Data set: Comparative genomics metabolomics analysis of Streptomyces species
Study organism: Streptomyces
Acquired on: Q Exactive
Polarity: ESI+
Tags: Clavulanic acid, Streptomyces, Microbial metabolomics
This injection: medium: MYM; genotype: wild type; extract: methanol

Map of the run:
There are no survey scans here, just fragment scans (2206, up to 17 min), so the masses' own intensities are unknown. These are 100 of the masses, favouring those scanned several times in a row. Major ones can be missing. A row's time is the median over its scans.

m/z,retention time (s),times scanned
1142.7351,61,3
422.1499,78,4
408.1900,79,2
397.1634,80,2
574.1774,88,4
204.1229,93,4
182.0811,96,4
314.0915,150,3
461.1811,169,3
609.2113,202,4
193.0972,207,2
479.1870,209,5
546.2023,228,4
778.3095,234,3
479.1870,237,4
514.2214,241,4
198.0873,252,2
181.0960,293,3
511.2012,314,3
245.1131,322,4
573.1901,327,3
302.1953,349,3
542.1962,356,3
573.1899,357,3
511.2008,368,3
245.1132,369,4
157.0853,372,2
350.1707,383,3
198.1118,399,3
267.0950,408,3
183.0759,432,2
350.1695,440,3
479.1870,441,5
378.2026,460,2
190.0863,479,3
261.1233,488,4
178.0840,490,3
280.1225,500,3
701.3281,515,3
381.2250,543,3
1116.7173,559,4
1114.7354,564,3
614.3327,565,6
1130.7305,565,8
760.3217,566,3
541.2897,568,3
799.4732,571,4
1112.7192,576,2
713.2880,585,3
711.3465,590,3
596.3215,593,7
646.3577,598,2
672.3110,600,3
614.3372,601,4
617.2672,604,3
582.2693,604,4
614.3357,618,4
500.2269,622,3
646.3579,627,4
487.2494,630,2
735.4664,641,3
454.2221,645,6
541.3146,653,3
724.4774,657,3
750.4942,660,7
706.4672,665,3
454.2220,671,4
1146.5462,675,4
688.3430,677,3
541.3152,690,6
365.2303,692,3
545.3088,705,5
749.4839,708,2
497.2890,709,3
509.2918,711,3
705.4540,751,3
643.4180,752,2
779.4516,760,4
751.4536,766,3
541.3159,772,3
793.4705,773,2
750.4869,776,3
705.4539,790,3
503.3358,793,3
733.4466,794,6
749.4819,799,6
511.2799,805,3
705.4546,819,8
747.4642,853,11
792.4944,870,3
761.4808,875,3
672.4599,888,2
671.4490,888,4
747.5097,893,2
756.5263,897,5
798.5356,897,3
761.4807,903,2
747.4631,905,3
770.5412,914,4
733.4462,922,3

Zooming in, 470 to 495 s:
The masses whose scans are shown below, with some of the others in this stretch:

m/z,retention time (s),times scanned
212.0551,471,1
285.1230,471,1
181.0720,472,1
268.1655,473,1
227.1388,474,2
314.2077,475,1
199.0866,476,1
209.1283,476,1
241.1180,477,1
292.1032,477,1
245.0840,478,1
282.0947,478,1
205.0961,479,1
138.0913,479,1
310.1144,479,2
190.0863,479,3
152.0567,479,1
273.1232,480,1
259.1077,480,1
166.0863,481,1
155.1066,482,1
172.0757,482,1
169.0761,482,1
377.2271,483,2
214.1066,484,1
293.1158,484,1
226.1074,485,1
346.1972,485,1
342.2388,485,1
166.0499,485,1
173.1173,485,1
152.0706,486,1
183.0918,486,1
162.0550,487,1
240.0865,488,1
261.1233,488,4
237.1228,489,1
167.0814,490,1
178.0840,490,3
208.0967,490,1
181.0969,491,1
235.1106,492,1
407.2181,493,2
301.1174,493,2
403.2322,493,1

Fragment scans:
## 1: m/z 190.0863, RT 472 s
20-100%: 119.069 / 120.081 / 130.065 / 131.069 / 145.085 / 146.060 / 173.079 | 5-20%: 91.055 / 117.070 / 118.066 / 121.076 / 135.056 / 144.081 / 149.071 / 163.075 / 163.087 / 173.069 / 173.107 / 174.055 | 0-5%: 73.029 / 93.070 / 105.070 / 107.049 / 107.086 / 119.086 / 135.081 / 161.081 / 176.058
Ion C11H12NO2+, likely [M+H]+ of C11H11NO2; structure open. Much of the strong signal is not assigned to this ion.

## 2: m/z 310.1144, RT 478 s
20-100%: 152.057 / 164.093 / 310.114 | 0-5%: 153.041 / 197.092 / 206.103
Ion C12H16N5O5+, likely [M+H]+ of C12H15N5O5; structure open. Class: Purine nucleosides.
Possible structures for C12H15N5O5 [M+H]+ (probability):
- CN(C)c1ncnc2c1ncn2C1OC(C(=O)O)C(O)C1O 0.08
- CCNc1ncnc2c1ncn2C1OC(C(=O)O)C(O)C1O (in silico) 0.07
- Nc1nc2c(ncn2C2OC3(CO)COCC2C3O)c(=O)[nH]1 0.04
- something else 0.81
Assigned peaks:
- 152.057: C5H6N5O+
- 164.093: C7H10N5+
- 310.114: C12H16N5O5+ (precursor)

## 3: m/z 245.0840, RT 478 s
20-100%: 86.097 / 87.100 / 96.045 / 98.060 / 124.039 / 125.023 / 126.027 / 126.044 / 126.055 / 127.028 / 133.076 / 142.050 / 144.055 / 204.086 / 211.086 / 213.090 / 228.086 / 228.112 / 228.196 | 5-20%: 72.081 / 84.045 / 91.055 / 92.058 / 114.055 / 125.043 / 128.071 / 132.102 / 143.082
By mass alone: 133.076 C8H9N2+, 125.023 C6H5O3+, 91.055 C7H7+. No formula scored well. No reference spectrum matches.

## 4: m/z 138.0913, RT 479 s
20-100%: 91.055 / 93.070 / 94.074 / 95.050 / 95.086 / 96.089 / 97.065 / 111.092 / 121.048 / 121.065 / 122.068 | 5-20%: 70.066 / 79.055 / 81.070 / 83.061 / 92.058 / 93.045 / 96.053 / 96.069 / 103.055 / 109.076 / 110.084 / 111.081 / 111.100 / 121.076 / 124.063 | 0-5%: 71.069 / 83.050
Composition C8H12NO+; not identified further. Much of the strong signal is not assigned to this ion.

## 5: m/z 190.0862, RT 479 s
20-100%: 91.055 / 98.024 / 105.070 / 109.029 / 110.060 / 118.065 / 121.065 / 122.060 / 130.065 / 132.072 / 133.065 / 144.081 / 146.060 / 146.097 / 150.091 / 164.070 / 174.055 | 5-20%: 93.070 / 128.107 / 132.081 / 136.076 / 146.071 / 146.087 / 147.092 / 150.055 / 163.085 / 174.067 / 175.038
Composition C11H12NO2+; not identified further.
Assigned peaks:
- 91.055: C7H7+
- 93.070: C7H9+
- 98.024: C4H4NO2+
- 105.070: C8H9+
- 109.029: C6H5O2+
- 110.060: C6H8NO+
- 118.065: C8H8N+
- 121.065: C8H9O+
- 122.060: C7H8NO+
- 130.065: C9H8N+
- 132.081: C9H10N+
- 133.065: C9H9O+
- 136.076: C8H10NO+
- 144.081: C10H10N+
- 146.060: C9H8NO+
- 146.097: C10H12N+
- 150.055: C8H8NO2+
- 164.070: C9H10NO2+
- 174.055: C10H8NO2+
- 174.067: C11H10O2+•

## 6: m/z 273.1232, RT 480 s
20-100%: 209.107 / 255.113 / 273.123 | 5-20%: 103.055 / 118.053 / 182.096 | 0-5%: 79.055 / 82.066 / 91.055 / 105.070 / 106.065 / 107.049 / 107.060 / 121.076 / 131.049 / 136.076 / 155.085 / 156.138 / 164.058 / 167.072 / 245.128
Composition C15H17N2O3+; not identified further.
Assigned peaks:
- 82.066: C5H8N+
- 103.055: C8H7+
- 182.096: C13H12N+
- 209.107: C14H13N2+
- 255.113: C15H15N2O2+
- 273.123: C15H17N2O3+ (precursor)

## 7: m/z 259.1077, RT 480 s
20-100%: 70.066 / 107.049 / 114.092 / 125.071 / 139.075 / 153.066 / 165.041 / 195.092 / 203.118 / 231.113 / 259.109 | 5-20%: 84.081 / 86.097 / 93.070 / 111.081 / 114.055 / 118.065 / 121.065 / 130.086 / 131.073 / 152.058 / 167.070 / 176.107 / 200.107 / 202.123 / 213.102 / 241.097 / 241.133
Ion C14H15N2O3+, likely [M+H]+ of C14H14N2O3; structure open.
Possible structures for C14H14N2O3 [M+H]+ (probability):
- O=C1NC(Cc2ccc(O)cc2)C(=O)N2CCC=C12 0.40
- something else 0.60
Assigned peaks:
- 70.066: C4H8N+
- 84.081: C5H10N+
- 93.070: C7H9+
- 107.049: C7H7O+
- 111.081: C7H11O+
- 114.055: C5H8NO2+
- 118.065: C8H8N+
- 121.065: C8H9O+
- 125.071: C6H9N2O+
- 139.075: C8H11O2+
- 152.058: C7H8N2O2+•
- 153.066: C7H9N2O2+
- 167.070: C9H11O3+
- 176.107: C11H14NO+
- 195.092: C13H11N2+
- 200.107: C13H14NO+
- 203.118: C12H15N2O+
- 213.102: C13H13N2O+
- 231.113: C13H15N2O2+
- 241.097: C14H13N2O2+
- 259.109: C14H15N2O3+ (precursor)

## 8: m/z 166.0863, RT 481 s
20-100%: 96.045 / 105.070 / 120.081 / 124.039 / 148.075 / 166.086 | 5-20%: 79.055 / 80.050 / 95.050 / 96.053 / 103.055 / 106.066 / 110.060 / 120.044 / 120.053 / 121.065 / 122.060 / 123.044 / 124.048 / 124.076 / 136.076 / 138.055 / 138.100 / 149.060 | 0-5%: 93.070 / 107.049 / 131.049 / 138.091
Ion C9H12NO2+, likely [M+H]+ of C9H11NO2; structure open.
Possible structures for C9H11NO2 [M+H]+ (probability):
- Phenylalanine, NC(Cc1ccccc1)C(=O)O 0.27
- 3-amino-3-phenylpropionic acid, NC(CC(=O)O)c1ccccc1 0.07
- something else 0.66
Assigned peaks:
- 79.055: C6H7+
- 80.050: C5H6N+
- 93.070: C7H9+
- 95.050: C6H7O+
- 96.045: C5H6NO+
- 103.055: C8H7+
- 105.070: C8H9+
- 106.066: C7H8N+
- 107.049: C7H7O+
- 110.060: C6H8NO+
- 120.044: C7H6NO+
- 120.081: C8H10N+
- 121.065: C8H9O+
- 122.060: C7H8NO+
- 123.044: C7H7O2+
- 124.039: C6H6NO2+
- 124.076: C7H10NO+
- 131.049: C9H7O+
- 136.076: C8H10NO+
- 138.055: C7H8NO2+
- 138.091: C8H12NO+
- 148.075: C9H10NO+
- 149.060: C9H9O2+
- 166.086: C9H12NO2+ (precursor)

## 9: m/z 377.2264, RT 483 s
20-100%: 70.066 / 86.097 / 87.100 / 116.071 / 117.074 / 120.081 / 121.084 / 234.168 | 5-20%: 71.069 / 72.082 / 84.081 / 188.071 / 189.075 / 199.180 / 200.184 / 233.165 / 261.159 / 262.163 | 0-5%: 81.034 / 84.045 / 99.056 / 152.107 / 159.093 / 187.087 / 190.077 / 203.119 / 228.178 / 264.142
[M+H]+ of C20H29N3O4; a weak lead is Leu-Phe-Pro, CC(C)CC(N)C(=O)NC(Cc1ccccc1)C(=O)N1CCCC1C(=O)O or something close to it. The selected precursor is its M+1 isotope peak.

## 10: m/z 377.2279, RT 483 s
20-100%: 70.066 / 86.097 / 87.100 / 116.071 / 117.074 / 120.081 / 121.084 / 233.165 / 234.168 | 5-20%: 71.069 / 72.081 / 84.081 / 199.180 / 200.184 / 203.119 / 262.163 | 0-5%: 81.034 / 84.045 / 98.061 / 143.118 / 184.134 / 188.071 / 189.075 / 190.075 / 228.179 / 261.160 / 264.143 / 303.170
Tentative composition C20H30N3O4+. The selected precursor is its M+1 isotope peak.

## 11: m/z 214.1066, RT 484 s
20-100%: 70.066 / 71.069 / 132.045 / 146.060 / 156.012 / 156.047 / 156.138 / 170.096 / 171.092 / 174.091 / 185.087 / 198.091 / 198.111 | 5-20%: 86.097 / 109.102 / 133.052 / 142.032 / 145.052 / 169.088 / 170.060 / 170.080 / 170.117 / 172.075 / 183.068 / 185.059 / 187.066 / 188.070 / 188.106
Mass differences fit CO2 to 170.117. By mass alone: 170.117 C9H16NO2+, 109.102 C8H13+, 86.097 C5H12N+. No formula scored well. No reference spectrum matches.

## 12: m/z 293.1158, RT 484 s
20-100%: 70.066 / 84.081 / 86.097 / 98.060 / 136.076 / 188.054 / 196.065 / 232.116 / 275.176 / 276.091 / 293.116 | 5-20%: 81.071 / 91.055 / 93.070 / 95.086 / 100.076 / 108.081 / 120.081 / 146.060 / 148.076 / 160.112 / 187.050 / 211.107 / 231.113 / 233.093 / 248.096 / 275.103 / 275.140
By mass alone: 160.112 C11H14N+, 136.076 C8H10NO+, 120.081 C8H10N+, 108.081 C7H10N+, 100.076 C5H10NO+, 98.060 C5H8NO+, 95.086 C7H11+, 93.070 C7H9+, 91.055 C7H7+, 86.097 C5H12N+, 84.081 C5H10N+, 81.071 C6H9+. No formula scored well. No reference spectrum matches.

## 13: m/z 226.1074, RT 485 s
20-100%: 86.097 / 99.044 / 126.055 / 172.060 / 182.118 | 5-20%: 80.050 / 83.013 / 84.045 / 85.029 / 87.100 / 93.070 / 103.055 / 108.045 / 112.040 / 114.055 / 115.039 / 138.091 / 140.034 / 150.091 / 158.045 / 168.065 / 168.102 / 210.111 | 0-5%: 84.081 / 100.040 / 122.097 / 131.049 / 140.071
Composition C11H16NO4+; not identified further.
Assigned peaks:
- 80.050: C5H6N+
- 83.013: C4H3O2+
- 84.045: C4H6NO+
- 84.081: C5H10N+
- 85.029: C4H5O2+
- 86.097: C5H12N+
- 93.070: C7H9+
- 99.044: C5H7O2+
- 100.040: C4H6NO2+
- 103.055: C8H7+
- 108.045: C6H6NO+
- 112.040: C5H6NO2+
- 114.055: C5H8NO2+
- 115.039: C5H7O3+
- 122.097: C8H12N+
- 126.055: C6H8NO2+
- 138.091: C8H12NO+
- 140.034: C6H6NO3+
- 140.071: C7H10NO2+
- 150.091: C9H12NO+
- 158.045: C6H8NO4+
- 168.065: C8H10NO3+
- 168.102: C9H14NO2+
- 172.060: C7H10NO4+
- 182.118: C10H16NO2+

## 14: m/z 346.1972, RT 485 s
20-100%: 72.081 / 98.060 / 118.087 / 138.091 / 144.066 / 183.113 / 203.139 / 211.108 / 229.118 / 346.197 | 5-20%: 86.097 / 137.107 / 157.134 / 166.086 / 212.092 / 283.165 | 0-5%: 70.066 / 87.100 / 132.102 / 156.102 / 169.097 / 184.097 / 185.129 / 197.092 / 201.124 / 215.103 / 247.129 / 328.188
Ion C15H28N3O6+, likely [M+H]+ of C15H27N3O6; structure open.
Assigned peaks:
- 70.066: C4H8N+
- 72.081: C4H10N+
- 86.097: C5H12N+
- 98.060: C5H8NO+
- 118.087: C5H12NO2+
- 132.102: C6H14NO2+
- 137.107: C8H13N2+
- 138.091: C8H12NO+
- 144.066: C6H10NO3+
- 157.134: C8H17N2O+
- 166.086: C9H12NO2+
- 183.113: C9H15N2O2+
- 201.124: C9H17N2O3+
- 203.139: C9H19N2O3+
- 211.108: C10H15N2O3+
- 212.092: C10H14NO4+
- 229.118: C10H17N2O4+
- 283.165: C14H23N2O4+
- 346.197: C15H28N3O6+ (precursor)

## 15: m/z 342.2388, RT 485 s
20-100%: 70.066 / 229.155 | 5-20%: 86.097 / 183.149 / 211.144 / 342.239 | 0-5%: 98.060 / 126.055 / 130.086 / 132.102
C17H31N3O4, seen as [M+H]+. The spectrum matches diprotin A, CCC(C)C(N)C(=O)N1CCCC1C(=O)NC(C(=O)O)C(C)CC (MSI level 2). Stereochemistry is not determined.
Assigned peaks:
- 70.066: C4H8N+
- 86.097: C5H12N+
- 98.060: C5H8NO+
- 126.055: C6H8NO2+
- 132.102: C6H14NO2+
- 183.149: C10H19N2O+
- 211.144: C11H19N2O2+
- 229.155: C11H21N2O3+
- 342.239: C17H32N3O4+ (precursor)

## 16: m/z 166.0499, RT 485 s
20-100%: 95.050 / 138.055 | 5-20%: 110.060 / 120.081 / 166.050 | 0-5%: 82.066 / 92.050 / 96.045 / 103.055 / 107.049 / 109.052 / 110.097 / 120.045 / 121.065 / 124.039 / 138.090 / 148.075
Composition C8H8NO3+; not identified further.
Assigned peaks:
- 95.050: C6H7O+
- 110.060: C6H8NO+
- 138.055: C7H8NO2+
- 166.050: C8H8NO3+ (precursor)

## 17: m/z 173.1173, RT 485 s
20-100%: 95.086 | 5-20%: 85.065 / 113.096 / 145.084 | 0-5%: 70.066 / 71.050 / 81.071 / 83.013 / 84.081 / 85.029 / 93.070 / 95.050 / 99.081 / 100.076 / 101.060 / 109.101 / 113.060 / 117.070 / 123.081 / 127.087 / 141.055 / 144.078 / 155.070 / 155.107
Composition C9H17O3+; not identified further.
Assigned peaks:
- 85.065: C5H9O+
- 95.086: C7H11+
- 99.081: C6H11O+
- 113.096: C7H13O+

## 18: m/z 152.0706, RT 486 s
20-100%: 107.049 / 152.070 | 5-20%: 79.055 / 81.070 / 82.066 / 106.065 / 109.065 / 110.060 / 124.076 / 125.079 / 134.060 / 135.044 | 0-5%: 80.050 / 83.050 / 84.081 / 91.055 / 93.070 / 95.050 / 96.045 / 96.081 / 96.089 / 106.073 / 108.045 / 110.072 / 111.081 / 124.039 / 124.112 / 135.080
Composition C8H10NO2+; not identified further.
Assigned peaks:
- 79.055: C6H7+
- 80.050: C5H6N+
- 81.070: C6H9+
- 82.066: C5H8N+
- 83.050: C5H7O+
- 91.055: C7H7+
- 93.070: C7H9+
- 95.050: C6H7O+
- 96.045: C5H6NO+
- 96.081: C6H10N+
- 106.065: C7H8N+
- 107.049: C7H7O+
- 108.045: C6H6NO+
- 109.065: C7H9O+
- 110.060: C6H8NO+
- 124.039: C6H6NO2+
- 124.076: C7H10NO+
- 134.060: C8H8NO+
- 135.044: C8H7O2+
- 152.070: C8H10NO2+ (precursor)

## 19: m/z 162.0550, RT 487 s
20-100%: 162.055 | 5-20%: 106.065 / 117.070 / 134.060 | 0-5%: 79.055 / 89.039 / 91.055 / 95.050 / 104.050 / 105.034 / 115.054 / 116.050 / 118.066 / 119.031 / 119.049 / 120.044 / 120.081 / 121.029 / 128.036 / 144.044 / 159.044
Composition C9H8NO2+; not identified further.
Possible structures for C9H7NO2 [M+H]+ (probability):
- 1-Methylisatin, CN1C(=O)C(=O)c2ccccc21 0.41
- Cn1c2occc2c2ccoc21 0.03
- something else 0.56
Assigned peaks:
- 79.055: C6H7+
- 89.039: C7H5+
- 91.055: C7H7+
- 95.050: C6H7O+
- 104.050: C7H6N+
- 105.034: C7H5O+
- 106.065: C7H8N+
- 116.050: C8H6N+
- 120.044: C7H6NO+
- 134.060: C8H8NO+
- 144.044: C9H6NO+
- 162.055: C9H8NO2+ (precursor)

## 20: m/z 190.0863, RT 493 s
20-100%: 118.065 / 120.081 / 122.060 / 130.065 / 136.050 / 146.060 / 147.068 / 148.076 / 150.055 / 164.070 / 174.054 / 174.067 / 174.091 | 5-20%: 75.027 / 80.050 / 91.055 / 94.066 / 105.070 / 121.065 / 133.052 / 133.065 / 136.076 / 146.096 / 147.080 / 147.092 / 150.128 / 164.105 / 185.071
Composition C11H12NO2+; not identified further.
Possible structures for C11H11NO2 [M+H]+ (probability):
- 1-(5-hydroxy-1H-indol-3-yl)propan-2-one, CC(=O)Cc1c[nH]c2ccc(O)cc12 0.10
- something else 0.90
Assigned peaks:
- 80.050: C5H6N+
- 91.055: C7H7+
- 94.066: C6H8N+
- 105.070: C8H9+
- 118.065: C8H8N+
- 120.081: C8H10N+
- 121.065: C8H9O+
- 122.060: C7H8NO+
- 130.065: C9H8N+
- 133.052: C8H7NO+•
- 133.065: C9H9O+
- 136.076: C8H10NO+
- 146.060: C9H8NO+
- 146.096: C10H12N+
- 147.068: C9H9NO+•
- 147.080: C10H11O+
- 148.076: C9H10NO+
- 150.055: C8H8NO2+
- 164.070: C9H10NO2+
- 174.054: C10H8NO2+

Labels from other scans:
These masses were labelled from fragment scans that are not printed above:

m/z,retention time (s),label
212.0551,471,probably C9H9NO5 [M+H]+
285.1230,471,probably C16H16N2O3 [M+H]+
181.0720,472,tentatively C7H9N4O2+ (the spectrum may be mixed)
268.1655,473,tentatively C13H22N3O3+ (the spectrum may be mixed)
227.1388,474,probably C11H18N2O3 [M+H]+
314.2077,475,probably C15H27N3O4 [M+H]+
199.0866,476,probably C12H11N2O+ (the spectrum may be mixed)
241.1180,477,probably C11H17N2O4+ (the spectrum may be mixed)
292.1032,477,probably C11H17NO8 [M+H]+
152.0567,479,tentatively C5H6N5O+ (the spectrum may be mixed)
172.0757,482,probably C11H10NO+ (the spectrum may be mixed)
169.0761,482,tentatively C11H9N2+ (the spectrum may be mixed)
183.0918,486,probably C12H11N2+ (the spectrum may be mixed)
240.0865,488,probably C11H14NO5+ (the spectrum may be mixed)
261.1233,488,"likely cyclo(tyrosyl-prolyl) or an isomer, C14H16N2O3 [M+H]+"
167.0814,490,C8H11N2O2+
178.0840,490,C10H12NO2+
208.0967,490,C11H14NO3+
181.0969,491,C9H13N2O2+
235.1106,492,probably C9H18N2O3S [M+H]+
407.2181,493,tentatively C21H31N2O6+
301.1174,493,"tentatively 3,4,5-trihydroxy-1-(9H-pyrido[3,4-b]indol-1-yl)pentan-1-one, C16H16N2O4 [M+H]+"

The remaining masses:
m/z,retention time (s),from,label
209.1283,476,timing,probably [M+H-H2O]+ of the molecule that gives 227.1388 (C11H18N2O3)
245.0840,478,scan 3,unknown
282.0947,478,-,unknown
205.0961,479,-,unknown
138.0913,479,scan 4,probably C8H12NO+ (the spectrum may be mixed)
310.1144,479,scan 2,probably C12H15N5O5 [M+H]+
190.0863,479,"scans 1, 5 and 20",probably C11H11NO2 [M+H]+ (the spectrum may be mixed)
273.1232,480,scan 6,C15H17N2O3+
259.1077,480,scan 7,probably C14H14N2O3 [M+H]+
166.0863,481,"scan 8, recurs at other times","probably C9H11NO2 [M+H]+ (perhaps background, or a peak's tail)"
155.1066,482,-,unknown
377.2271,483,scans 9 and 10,perhaps an isotope peak of C20H30N3O4+
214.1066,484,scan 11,unknown
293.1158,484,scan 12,unknown
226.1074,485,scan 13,C11H16NO4+
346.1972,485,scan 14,probably C15H27N3O6 [M+H]+
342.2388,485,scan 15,"putatively diprotin A or an isomer, C17H31N3O4 [M+H]+"
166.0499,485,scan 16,C8H8NO3+
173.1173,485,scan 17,C9H17O3+
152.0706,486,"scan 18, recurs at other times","C8H10NO2+ (perhaps background, or a peak's tail)"
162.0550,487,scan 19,C9H8NO2+
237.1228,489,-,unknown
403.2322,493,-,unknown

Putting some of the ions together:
- At 474 s, 2 masses probably come from one molecule, C11H18N2O3: 227.1388 [M+H]+ and 209.1283 [M+H-H2O]+.